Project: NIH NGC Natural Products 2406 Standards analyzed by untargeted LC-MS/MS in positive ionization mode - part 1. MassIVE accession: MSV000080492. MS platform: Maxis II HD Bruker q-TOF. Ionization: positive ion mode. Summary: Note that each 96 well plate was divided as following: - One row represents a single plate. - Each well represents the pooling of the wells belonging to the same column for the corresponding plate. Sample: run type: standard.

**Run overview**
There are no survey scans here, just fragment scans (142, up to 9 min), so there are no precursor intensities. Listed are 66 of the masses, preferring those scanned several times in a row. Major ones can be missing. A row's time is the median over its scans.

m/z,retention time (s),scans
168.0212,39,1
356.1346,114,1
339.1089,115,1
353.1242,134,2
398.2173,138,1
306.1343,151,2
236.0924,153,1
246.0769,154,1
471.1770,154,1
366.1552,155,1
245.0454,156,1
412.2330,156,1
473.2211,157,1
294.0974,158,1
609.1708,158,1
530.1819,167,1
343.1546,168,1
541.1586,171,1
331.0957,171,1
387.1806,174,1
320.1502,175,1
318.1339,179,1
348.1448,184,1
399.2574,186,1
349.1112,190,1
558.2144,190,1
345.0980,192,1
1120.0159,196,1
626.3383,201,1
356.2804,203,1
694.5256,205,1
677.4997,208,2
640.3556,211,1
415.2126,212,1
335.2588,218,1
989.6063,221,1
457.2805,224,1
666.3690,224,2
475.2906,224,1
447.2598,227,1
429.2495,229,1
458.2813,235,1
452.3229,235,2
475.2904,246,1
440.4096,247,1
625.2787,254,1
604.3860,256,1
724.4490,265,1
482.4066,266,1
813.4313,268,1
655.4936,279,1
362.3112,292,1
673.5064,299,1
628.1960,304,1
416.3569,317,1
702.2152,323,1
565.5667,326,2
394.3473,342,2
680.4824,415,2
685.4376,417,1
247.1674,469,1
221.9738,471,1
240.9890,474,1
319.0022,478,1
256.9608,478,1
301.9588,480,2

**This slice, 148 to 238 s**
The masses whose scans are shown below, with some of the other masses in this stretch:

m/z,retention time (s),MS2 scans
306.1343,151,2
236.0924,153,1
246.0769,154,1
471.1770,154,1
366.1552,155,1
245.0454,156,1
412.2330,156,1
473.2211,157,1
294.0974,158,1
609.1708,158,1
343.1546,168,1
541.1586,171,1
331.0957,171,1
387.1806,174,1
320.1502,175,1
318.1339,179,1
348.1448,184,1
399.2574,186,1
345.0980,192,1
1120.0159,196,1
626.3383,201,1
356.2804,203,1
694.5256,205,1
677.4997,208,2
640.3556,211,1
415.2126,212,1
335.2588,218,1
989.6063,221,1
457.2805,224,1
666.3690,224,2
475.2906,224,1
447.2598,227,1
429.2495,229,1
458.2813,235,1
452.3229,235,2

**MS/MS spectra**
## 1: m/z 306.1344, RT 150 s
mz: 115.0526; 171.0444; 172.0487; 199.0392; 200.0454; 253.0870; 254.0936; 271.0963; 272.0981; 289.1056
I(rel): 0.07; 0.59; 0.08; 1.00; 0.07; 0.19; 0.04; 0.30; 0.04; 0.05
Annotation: Likely formula C16H16O5 ([M+NH4]+, ion C16H20NO5+). Class: Coumarins and derivatives.
Chance of each structure for C16H16O5 [M+NH4]+: 9-(2,3-dihydroxy-3-methylbutyl)furo[3,2-g]chromen-7-one, CC(C)(O)C(O)Cc1c2occc2cc2ccc(=O)oc12, p=0.24; CC(C)(O)C(O)Cc1cc2cc3ccoc3cc2oc1=O, p=0.06; something else, p=0.70
Peak formulas, by exact mass: 289.1056: C16H17O5+; 271.0963: C16H15O4+; 253.0870: C16H13O3+; 171.0444: C11H7O2+; 115.0526: C9H7+

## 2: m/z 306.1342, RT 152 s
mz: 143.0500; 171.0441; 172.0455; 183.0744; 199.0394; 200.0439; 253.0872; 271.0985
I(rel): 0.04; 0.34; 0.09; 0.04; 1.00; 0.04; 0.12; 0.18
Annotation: Likely formula C16H16O5 ([M+NH4]+, ion C16H20NO5+). Some main peaks are unassigned, so the spectrum may be mixed.

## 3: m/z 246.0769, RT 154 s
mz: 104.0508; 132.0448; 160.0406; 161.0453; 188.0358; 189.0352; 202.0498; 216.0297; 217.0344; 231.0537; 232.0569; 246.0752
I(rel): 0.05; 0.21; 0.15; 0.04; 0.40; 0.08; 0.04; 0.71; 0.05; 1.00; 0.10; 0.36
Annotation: Likely formula C13H11NO4 ([M+H]+, ion C13H12NO4+).
Chance of each structure for C13H11NO4 [M+H]+: Haplopine, COc1c2ccoc2nc2c(OC)c(O)ccc12, p=0.26; 4,8-dimethoxyfuro[2,3-b]quinolin-5-ol, COc1ccc(O)c2c(OC)c3ccoc3nc12, p=0.03; something else, p=0.71
Peak formulas, by exact mass: 246.0752: C13H12NO4+ (precursor); 216.0297: C11H6NO4+; 188.0358: C10H6NO3+; 160.0406: C9H6NO2+; 132.0448: C8H6NO+; 104.0508: C7H6N+

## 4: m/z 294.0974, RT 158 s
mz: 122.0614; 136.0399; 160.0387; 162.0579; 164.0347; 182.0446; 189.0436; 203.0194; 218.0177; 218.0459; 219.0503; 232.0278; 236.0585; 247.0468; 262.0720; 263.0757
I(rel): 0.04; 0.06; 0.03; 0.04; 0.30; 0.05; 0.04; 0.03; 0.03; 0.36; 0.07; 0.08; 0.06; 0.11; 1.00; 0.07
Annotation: Likely formula C14H15NO6 ([M+H]+, ion C14H16NO6+).
Chance of each structure for C14H15NO6 [M+H]+: methyl 3,4,5-trimethoxy-2-(prop-2-ynoylamino)benzoate, C#CC(=O)Nc1c(C(=O)OC)cc(OC)c(OC)c1OC, p=0.38; methyl 3-formyl-5,6,7-trimethoxy-1H-indole-2-carboxylate, COC(=O)c1[nH]c2c(OC)c(OC)c(OC)cc2c1C=O, p=0.04; something else, p=0.58
Peak formulas, by exact mass: 262.0720: C13H12NO5+; 218.0459: C11H8NO4+; 182.0446: C8H8NO4+; 164.0347: C8H6NO3+; 136.0399: C7H6NO2+

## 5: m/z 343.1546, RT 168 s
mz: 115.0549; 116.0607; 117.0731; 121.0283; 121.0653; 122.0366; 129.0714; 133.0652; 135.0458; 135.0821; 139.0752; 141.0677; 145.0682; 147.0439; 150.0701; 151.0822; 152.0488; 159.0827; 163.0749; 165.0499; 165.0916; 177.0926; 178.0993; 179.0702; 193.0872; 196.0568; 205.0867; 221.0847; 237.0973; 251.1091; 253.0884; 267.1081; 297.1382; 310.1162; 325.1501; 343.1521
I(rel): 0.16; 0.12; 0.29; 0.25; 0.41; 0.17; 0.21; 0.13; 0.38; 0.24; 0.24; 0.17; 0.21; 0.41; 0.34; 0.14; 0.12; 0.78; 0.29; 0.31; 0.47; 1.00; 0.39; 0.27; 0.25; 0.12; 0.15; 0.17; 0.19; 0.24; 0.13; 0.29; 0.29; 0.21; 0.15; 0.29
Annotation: Ion formula probably C20H23O5+.
Peak formulas, by exact mass: 343.1521: C20H23O5+ (precursor); 253.0884: C16H13O3+; 251.1091: C17H15O2+; 205.0867: C12H13O3+; 193.0872: C11H13O3+; 179.0702: C10H11O3+; 177.0926: C11H13O2+; 165.0916: C10H13O2+; 163.0749: C10H11O2+; 147.0439: C9H7O2+; 139.0752: C8H11O2+; 135.0821: C9H11O+; 135.0458: C8H7O2+; 133.0652: C9H9O+; 129.0714: C10H9+; 121.0653: C8H9O+; 121.0283: C7H5O2+; 115.0549: C9H7+

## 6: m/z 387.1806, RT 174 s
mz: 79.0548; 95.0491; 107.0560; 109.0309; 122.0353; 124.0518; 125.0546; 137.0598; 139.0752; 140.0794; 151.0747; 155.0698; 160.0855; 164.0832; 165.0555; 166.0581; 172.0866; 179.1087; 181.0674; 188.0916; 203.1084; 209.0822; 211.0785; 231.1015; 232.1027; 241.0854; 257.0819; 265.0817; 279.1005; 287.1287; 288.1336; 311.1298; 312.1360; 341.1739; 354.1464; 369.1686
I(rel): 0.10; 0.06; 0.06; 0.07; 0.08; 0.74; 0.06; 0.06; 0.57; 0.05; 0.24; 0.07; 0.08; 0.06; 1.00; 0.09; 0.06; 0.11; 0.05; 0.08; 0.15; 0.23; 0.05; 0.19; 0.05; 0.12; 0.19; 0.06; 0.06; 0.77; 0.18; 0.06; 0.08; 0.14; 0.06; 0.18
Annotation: Likely formula C22H26O6 ([M+H]+, ion C22H27O6+). A better scan would help confirm this.
Chance of each structure for C22H26O6 [M+H]+: COc1cc(OC)c2c(c1CC(O)C(C)(C)O)OC(c1ccccc1)CC2=O, p=0.39; something else, p=0.61
Peak formulas, by exact mass: 369.1686: C22H25O5+; 341.1739: C21H25O4+; 311.1298: C19H19O4+; 287.1287: C17H19O4+; 257.0819: C15H13O4+; 241.0854: C15H13O3+; 231.1015: C14H15O3+; 209.0822: C11H13O4+; 203.1084: C13H15O2+; 179.1087: C11H15O2+; 165.0555: C9H9O3+; 155.0698: C8H11O3+; 151.0747: C9H11O2+; 139.0752: C8H11O2+; 137.0598: C8H9O2+; 95.0491: C6H7O+; 79.0548: C6H7+

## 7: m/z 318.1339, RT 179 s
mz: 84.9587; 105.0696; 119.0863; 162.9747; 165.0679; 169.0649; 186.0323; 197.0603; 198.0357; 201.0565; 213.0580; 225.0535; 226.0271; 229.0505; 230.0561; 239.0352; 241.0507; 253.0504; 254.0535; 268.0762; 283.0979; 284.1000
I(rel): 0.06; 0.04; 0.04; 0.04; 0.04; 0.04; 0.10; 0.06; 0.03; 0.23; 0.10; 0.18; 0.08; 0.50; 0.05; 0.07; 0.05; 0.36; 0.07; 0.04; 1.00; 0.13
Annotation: Likely formula C17H16O5 ([M+NH4]+, ion C17H20NO5+).
Peak formulas, by exact mass: 283.0979: C17H15O4+; 241.0507: C14H9O4+; 229.0505: C13H9O4+; 225.0535: C14H9O3+; 201.0565: C12H9O3+; 197.0603: C13H9O2+; 105.0696: C8H9+

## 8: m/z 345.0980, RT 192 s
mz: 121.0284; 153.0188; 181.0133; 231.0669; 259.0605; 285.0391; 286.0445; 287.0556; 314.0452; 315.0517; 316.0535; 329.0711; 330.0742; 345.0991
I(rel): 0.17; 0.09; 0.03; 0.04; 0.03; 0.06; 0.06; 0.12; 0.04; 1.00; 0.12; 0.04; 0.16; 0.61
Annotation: Likely formula C18H16O7 ([M+H]+, ion C18H17O7+). Class: Flavonoids.
Peak formulas, by exact mass: 345.0991: C18H17O7+ (precursor); 315.0517: C16H11O7+; 287.0556: C15H11O6+; 285.0391: C15H9O6+; 231.0669: C13H11O4+; 153.0188: C7H5O4+; 121.0284: C7H5O2+

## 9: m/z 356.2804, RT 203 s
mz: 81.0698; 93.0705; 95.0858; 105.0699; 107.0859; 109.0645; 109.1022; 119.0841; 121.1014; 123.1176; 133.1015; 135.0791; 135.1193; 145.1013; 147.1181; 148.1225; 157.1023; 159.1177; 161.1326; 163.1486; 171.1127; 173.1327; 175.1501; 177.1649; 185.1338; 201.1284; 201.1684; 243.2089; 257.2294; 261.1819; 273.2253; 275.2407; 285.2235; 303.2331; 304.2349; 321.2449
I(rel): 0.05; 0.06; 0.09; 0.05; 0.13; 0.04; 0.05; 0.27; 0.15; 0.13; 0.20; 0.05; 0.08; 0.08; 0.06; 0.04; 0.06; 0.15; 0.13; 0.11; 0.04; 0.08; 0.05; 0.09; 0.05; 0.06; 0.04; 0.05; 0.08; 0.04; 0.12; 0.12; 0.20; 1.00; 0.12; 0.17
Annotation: Likely formula C20H34O4 ([M+NH4]+, ion C20H38NO4+). Class: Prenol lipids.
Chance of each structure for C20H34O4 [M+NH4]+: CC(CCC1(C)C(C)CCC2(CO)C(CO)=CCCC21)CC(=O)O, p=0.22; something else, p=0.78
Peak formulas, by exact mass: 321.2449: C20H33O3+; 303.2331: C20H31O2+; 285.2235: C20H29O+; 261.1819: C17H25O2+; 257.2294: C19H29+; 243.2089: C18H27+; 185.1338: C14H17+; 177.1649: C13H21+; 175.1501: C13H19+; 173.1327: C13H17+; 163.1486: C12H19+; 161.1326: C12H17+; 159.1177: C12H15+; 157.1023: C12H13+; 147.1181: C11H15+; 145.1013: C11H13+; 135.0791: C9H11O+; 133.1015: C10H13+; 123.1176: C9H15+; 121.1014: C9H13+; 119.0841: C9H11+; 109.1022: C8H13+; 107.0859: C8H11+; 105.0699: C8H9+; 95.0858: C7H11+; 93.0705: C7H9+; 81.0698: C6H9+

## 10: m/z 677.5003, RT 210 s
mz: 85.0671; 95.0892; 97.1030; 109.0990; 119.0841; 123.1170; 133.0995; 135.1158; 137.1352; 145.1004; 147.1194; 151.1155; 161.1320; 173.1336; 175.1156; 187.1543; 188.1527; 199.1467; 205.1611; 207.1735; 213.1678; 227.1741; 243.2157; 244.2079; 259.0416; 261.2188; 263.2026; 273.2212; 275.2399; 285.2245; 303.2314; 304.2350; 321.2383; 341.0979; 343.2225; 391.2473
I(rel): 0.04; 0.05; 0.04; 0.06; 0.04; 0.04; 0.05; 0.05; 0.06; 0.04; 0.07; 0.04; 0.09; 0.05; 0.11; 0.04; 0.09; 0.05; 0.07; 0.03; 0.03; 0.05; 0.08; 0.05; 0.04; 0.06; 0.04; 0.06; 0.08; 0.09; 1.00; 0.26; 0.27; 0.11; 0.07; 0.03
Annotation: Comes out with scan 9, and together they fit one molecule, C20H34O4, as [M+NH4]+ there and [2M+H]+ here. That would make the ion C40H69O8+.
Peak formulas, by exact mass: 303.2314: C20H31O2+; 285.2245: C20H29O+; 275.2399: C19H31O+; 273.2212: C19H29O+; 261.2188: C18H29O+; 205.1611: C14H21O+; 199.1467: C15H19+; 173.1336: C13H17+; 161.1320: C12H17+; 145.1004: C11H13+; 135.1158: C10H15+; 133.0995: C10H13+; 123.1170: C9H15+; 119.0841: C9H11+

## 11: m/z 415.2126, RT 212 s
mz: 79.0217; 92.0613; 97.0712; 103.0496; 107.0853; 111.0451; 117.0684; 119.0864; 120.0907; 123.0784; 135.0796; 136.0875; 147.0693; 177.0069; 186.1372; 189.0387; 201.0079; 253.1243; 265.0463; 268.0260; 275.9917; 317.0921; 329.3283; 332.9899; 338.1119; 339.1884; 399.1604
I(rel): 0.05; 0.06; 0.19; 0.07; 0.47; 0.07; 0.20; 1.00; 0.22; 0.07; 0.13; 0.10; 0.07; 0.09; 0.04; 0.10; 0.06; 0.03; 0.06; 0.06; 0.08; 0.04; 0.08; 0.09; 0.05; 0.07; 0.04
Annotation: [M+Na]+ of C22H32O6; a weak lead is CC(=O)OCC(=CC(=O)O)CCC1C(C=O)=CC(O)C2C(C)(C)CCCC12C or something close to it.
Chance of each structure for C22H32O6 [M+Na]+: CC(=O)OCC(=CC(=O)O)CCC1C(C=O)=CC(O)C2C(C)(C)CCCC12C, p=0.43; something else, p=0.57
Peak formulas, by exact mass: 123.0784: C6H12NaO+; 119.0864: C9H11+; 111.0451: C6H7O2+; 107.0853: C8H11+

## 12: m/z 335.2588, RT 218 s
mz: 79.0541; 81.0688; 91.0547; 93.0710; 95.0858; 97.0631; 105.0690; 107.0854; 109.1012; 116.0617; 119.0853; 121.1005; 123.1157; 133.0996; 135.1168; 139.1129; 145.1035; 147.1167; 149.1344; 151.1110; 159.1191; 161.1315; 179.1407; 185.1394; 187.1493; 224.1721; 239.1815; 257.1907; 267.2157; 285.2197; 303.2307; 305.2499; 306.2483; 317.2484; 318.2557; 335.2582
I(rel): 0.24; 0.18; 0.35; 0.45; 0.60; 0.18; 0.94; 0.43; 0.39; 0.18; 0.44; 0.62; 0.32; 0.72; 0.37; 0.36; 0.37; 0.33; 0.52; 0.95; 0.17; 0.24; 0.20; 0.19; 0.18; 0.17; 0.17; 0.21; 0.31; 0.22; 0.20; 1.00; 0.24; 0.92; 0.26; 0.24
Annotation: Composition C21H35O3+; not identified further.
Peak formulas, by exact mass: 335.2582: C21H35O3+ (precursor); 317.2484: C21H33O2+; 305.2499: C20H33O2+; 303.2307: C20H31O2+; 285.2197: C20H29O+; 257.1907: C18H25O+; 239.1815: C18H23+; 187.1493: C14H19+; 161.1315: C12H17+; 151.1110: C10H15O+; 149.1344: C11H17+; 147.1167: C11H15+; 139.1129: C9H15O+; 135.1168: C10H15+; 133.0996: C10H13+; 123.1157: C9H15+; 121.1005: C9H13+; 119.0853: C9H11+; 109.1012: C8H13+; 107.0854: C8H11+; 105.0690: C8H9+; 97.0631: C6H9O+; 95.0858: C7H11+; 93.0710: C7H9+; 91.0547: C7H7+; 81.0688: C6H9+; 79.0541: C6H7+

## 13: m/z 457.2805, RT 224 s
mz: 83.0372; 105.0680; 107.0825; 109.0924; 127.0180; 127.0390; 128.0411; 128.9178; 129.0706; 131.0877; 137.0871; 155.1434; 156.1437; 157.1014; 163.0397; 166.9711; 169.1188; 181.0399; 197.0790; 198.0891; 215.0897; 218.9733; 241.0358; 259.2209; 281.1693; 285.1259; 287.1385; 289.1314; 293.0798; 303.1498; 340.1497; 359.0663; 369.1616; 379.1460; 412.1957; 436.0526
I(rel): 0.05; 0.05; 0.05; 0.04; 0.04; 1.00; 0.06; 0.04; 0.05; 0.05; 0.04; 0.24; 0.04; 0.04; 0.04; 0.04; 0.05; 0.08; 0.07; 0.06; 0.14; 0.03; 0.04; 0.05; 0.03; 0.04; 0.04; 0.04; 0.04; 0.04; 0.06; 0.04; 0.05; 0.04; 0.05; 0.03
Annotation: Ion formula probably C24H41O8+.
Peak formulas, by exact mass: 215.0897: C10H15O5+; 197.0790: C10H13O4+; 163.0397: C9H7O3+; 157.1014: C12H13+; 155.1434: C10H19O+; 129.0706: C10H9+; 127.0390: C6H7O3+; 105.0680: C8H9+

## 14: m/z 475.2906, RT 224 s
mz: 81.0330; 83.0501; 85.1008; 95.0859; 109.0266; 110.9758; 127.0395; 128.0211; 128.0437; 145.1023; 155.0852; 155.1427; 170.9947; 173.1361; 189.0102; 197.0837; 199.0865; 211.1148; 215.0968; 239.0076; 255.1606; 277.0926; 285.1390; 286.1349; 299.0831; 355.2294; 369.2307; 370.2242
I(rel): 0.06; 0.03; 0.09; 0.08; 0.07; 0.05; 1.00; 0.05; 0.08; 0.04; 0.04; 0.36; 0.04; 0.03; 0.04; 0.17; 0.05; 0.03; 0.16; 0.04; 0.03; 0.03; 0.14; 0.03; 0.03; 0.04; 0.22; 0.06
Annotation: Likely formula C24H42O9 ([M+H]+, ion C24H43O9+). Class: Saccharolipids.
Chance of each structure for C24H42O9 [M+H]+: CCCCCCCCCC(=O)OC1C(OC(=O)C(C)C)C(O)OC(CO)C1OC(=O)C(C)C, p=0.11; CC(C)CCCCCCC(=O)OC1C(OC(=O)C(C)C)C(O)OC(CO)C1OC(=O)C(C)C, p=0.03; something else, p=0.86
Peak formulas, by exact mass: 369.2307: C20H33O6+; 155.1427: C10H19O+; 155.0852: C12H11+; 145.1023: C11H13+; 127.0395: C6H7O3+; 109.0266: C6H5O2+; 95.0859: C7H11+; 85.1008: C6H13+; 81.0330: C5H5O+

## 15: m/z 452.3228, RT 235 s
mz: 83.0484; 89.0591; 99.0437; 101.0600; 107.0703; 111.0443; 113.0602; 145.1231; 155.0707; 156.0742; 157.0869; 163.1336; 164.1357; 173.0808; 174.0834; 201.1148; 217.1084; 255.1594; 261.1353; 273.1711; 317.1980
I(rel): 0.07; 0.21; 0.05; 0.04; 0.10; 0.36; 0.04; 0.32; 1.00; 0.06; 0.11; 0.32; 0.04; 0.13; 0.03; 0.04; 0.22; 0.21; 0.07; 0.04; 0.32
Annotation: [M+NH4]+ of C22H42O8; best candidate, uncertain: Bis[2-(2-butoxyethoxy)ethyl] hexandioate, CCCCOCCOCCOC(=O)CCCCC(=O)OCCOCCOCCCC.
Chance of each structure for C22H42O8 [M+NH4]+: Bis[2-(2-butoxyethoxy)ethyl] hexandioate, CCCCOCCOCCOC(=O)CCCCC(=O)OCCOCCOCCCC, p=0.56; bis[2-[2-(2-methylpropoxy)ethoxy]ethyl] hexanedioate, CC(C)COCCOCCOC(=O)CCCCC(=O)OCCOCCOCC(C)C, p=0.09; bis[2-(2-butoxyethoxy)ethyl] 2-propylpropanedioate, CCCCOCCOCCOC(=O)C(CCC)C(=O)OCCOCCOCCCC, p=0.03; something else, p=0.32
Peak formulas, by exact mass: 217.1084: C10H17O5+; 173.0808: C8H13O4+; 163.1336: C8H19O3+; 157.0869: C8H13O3+; 155.0707: C8H11O3+; 145.1231: C8H17O2+; 111.0443: C6H7O2+; 107.0703: C4H11O3+; 101.0600: C5H9O2+; 99.0437: C5H7O2+; 89.0591: C4H9O2+; 83.0484: C5H7O+

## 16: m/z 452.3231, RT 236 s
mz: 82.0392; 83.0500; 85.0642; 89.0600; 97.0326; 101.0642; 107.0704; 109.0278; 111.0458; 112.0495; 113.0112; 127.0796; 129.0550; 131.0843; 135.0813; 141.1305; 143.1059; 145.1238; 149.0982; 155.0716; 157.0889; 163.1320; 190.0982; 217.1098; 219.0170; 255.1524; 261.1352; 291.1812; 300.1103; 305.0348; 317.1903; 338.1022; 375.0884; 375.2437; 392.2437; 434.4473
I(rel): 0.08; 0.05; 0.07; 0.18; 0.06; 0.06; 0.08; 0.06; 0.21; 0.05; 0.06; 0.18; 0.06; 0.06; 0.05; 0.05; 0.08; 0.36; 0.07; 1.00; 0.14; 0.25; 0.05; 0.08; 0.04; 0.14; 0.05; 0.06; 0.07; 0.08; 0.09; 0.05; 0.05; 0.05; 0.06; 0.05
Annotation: Likely Bis[2-(2-butoxyethoxy)ethyl] hexandioate, CCCCOCCOCCOC(=O)CCCCC(=O)OCCOCCOCCCC or a close isomer (C22H42O8, [M+NH4]+).
Chance of each structure for C22H42O8 [M+NH4]+: Bis[2-(2-butoxyethoxy)ethyl] hexandioate, CCCCOCCOCCOC(=O)CCCCC(=O)OCCOCCOCCCC, p=0.43; CCCCCCCCCCCC(=O)OCC(O)C1OCC(OCCO)C1OCCO, p=0.14; something else, p=0.43
Peak formulas, by exact mass: 291.1812: C14H27O6+; 163.1320: C8H19O3+; 155.0716: C8H11O3+; 145.1238: C8H17O2+; 143.1059: C8H15O2+; 135.0813: C9H11O+; 131.0843: C10H11+; 129.0550: C6H9O3+; 111.0458: C6H7O2+; 109.0278: C6H5O2+; 107.0704: C4H11O3+; 89.0600: C4H9O2+; 85.0642: C5H9O+; 83.0500: C5H7O+

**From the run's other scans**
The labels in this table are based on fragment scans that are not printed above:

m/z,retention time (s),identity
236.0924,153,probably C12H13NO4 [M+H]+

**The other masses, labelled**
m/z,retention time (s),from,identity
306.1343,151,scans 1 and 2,probably C16H16O5 [M+NH4]+
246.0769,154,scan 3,probably C13H11NO4 [M+H]+
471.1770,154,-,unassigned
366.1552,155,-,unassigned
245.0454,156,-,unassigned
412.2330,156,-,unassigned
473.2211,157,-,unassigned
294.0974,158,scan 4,probably C14H15NO6 [M+H]+
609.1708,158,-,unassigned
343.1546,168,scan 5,tentatively C20H23O5+
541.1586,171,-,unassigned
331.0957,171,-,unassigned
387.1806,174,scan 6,probably C22H26O6 [M+H]+
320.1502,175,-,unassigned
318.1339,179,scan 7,probably C17H16O5 [M+NH4]+
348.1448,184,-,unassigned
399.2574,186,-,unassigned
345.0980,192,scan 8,probably C18H16O7 [M+H]+
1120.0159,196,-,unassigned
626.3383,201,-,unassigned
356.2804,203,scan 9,probably C20H34O4 [M+NH4]+
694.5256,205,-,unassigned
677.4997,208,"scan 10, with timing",probably [2M+H]+ of the molecule that gives 356.2804 (C20H34O4)
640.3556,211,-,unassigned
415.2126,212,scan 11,"tentatively CC(=O)OCC(=CC(=O)O)CCC1C(C=O)=CC(O)C2C(C)(C)CCCC12C or an isomer, C22H32O6 [M+Na]+"
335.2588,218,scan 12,C21H35O3+
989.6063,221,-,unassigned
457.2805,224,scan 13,tentatively C24H41O8+
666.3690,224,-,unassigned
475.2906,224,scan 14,probably C24H42O9 [M+H]+
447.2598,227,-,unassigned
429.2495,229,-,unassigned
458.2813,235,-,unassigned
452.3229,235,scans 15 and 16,"likely Bis[2-(2-butoxyethoxy)ethyl] hexandioate or an isomer, C22H42O8 [M+NH4]+, usually a lab contaminant"

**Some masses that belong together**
- At 203 s, 2 masses probably come from one molecule, C20H34O4: 356.2804 [M+NH4]+ and 677.4997 [2M+H]+.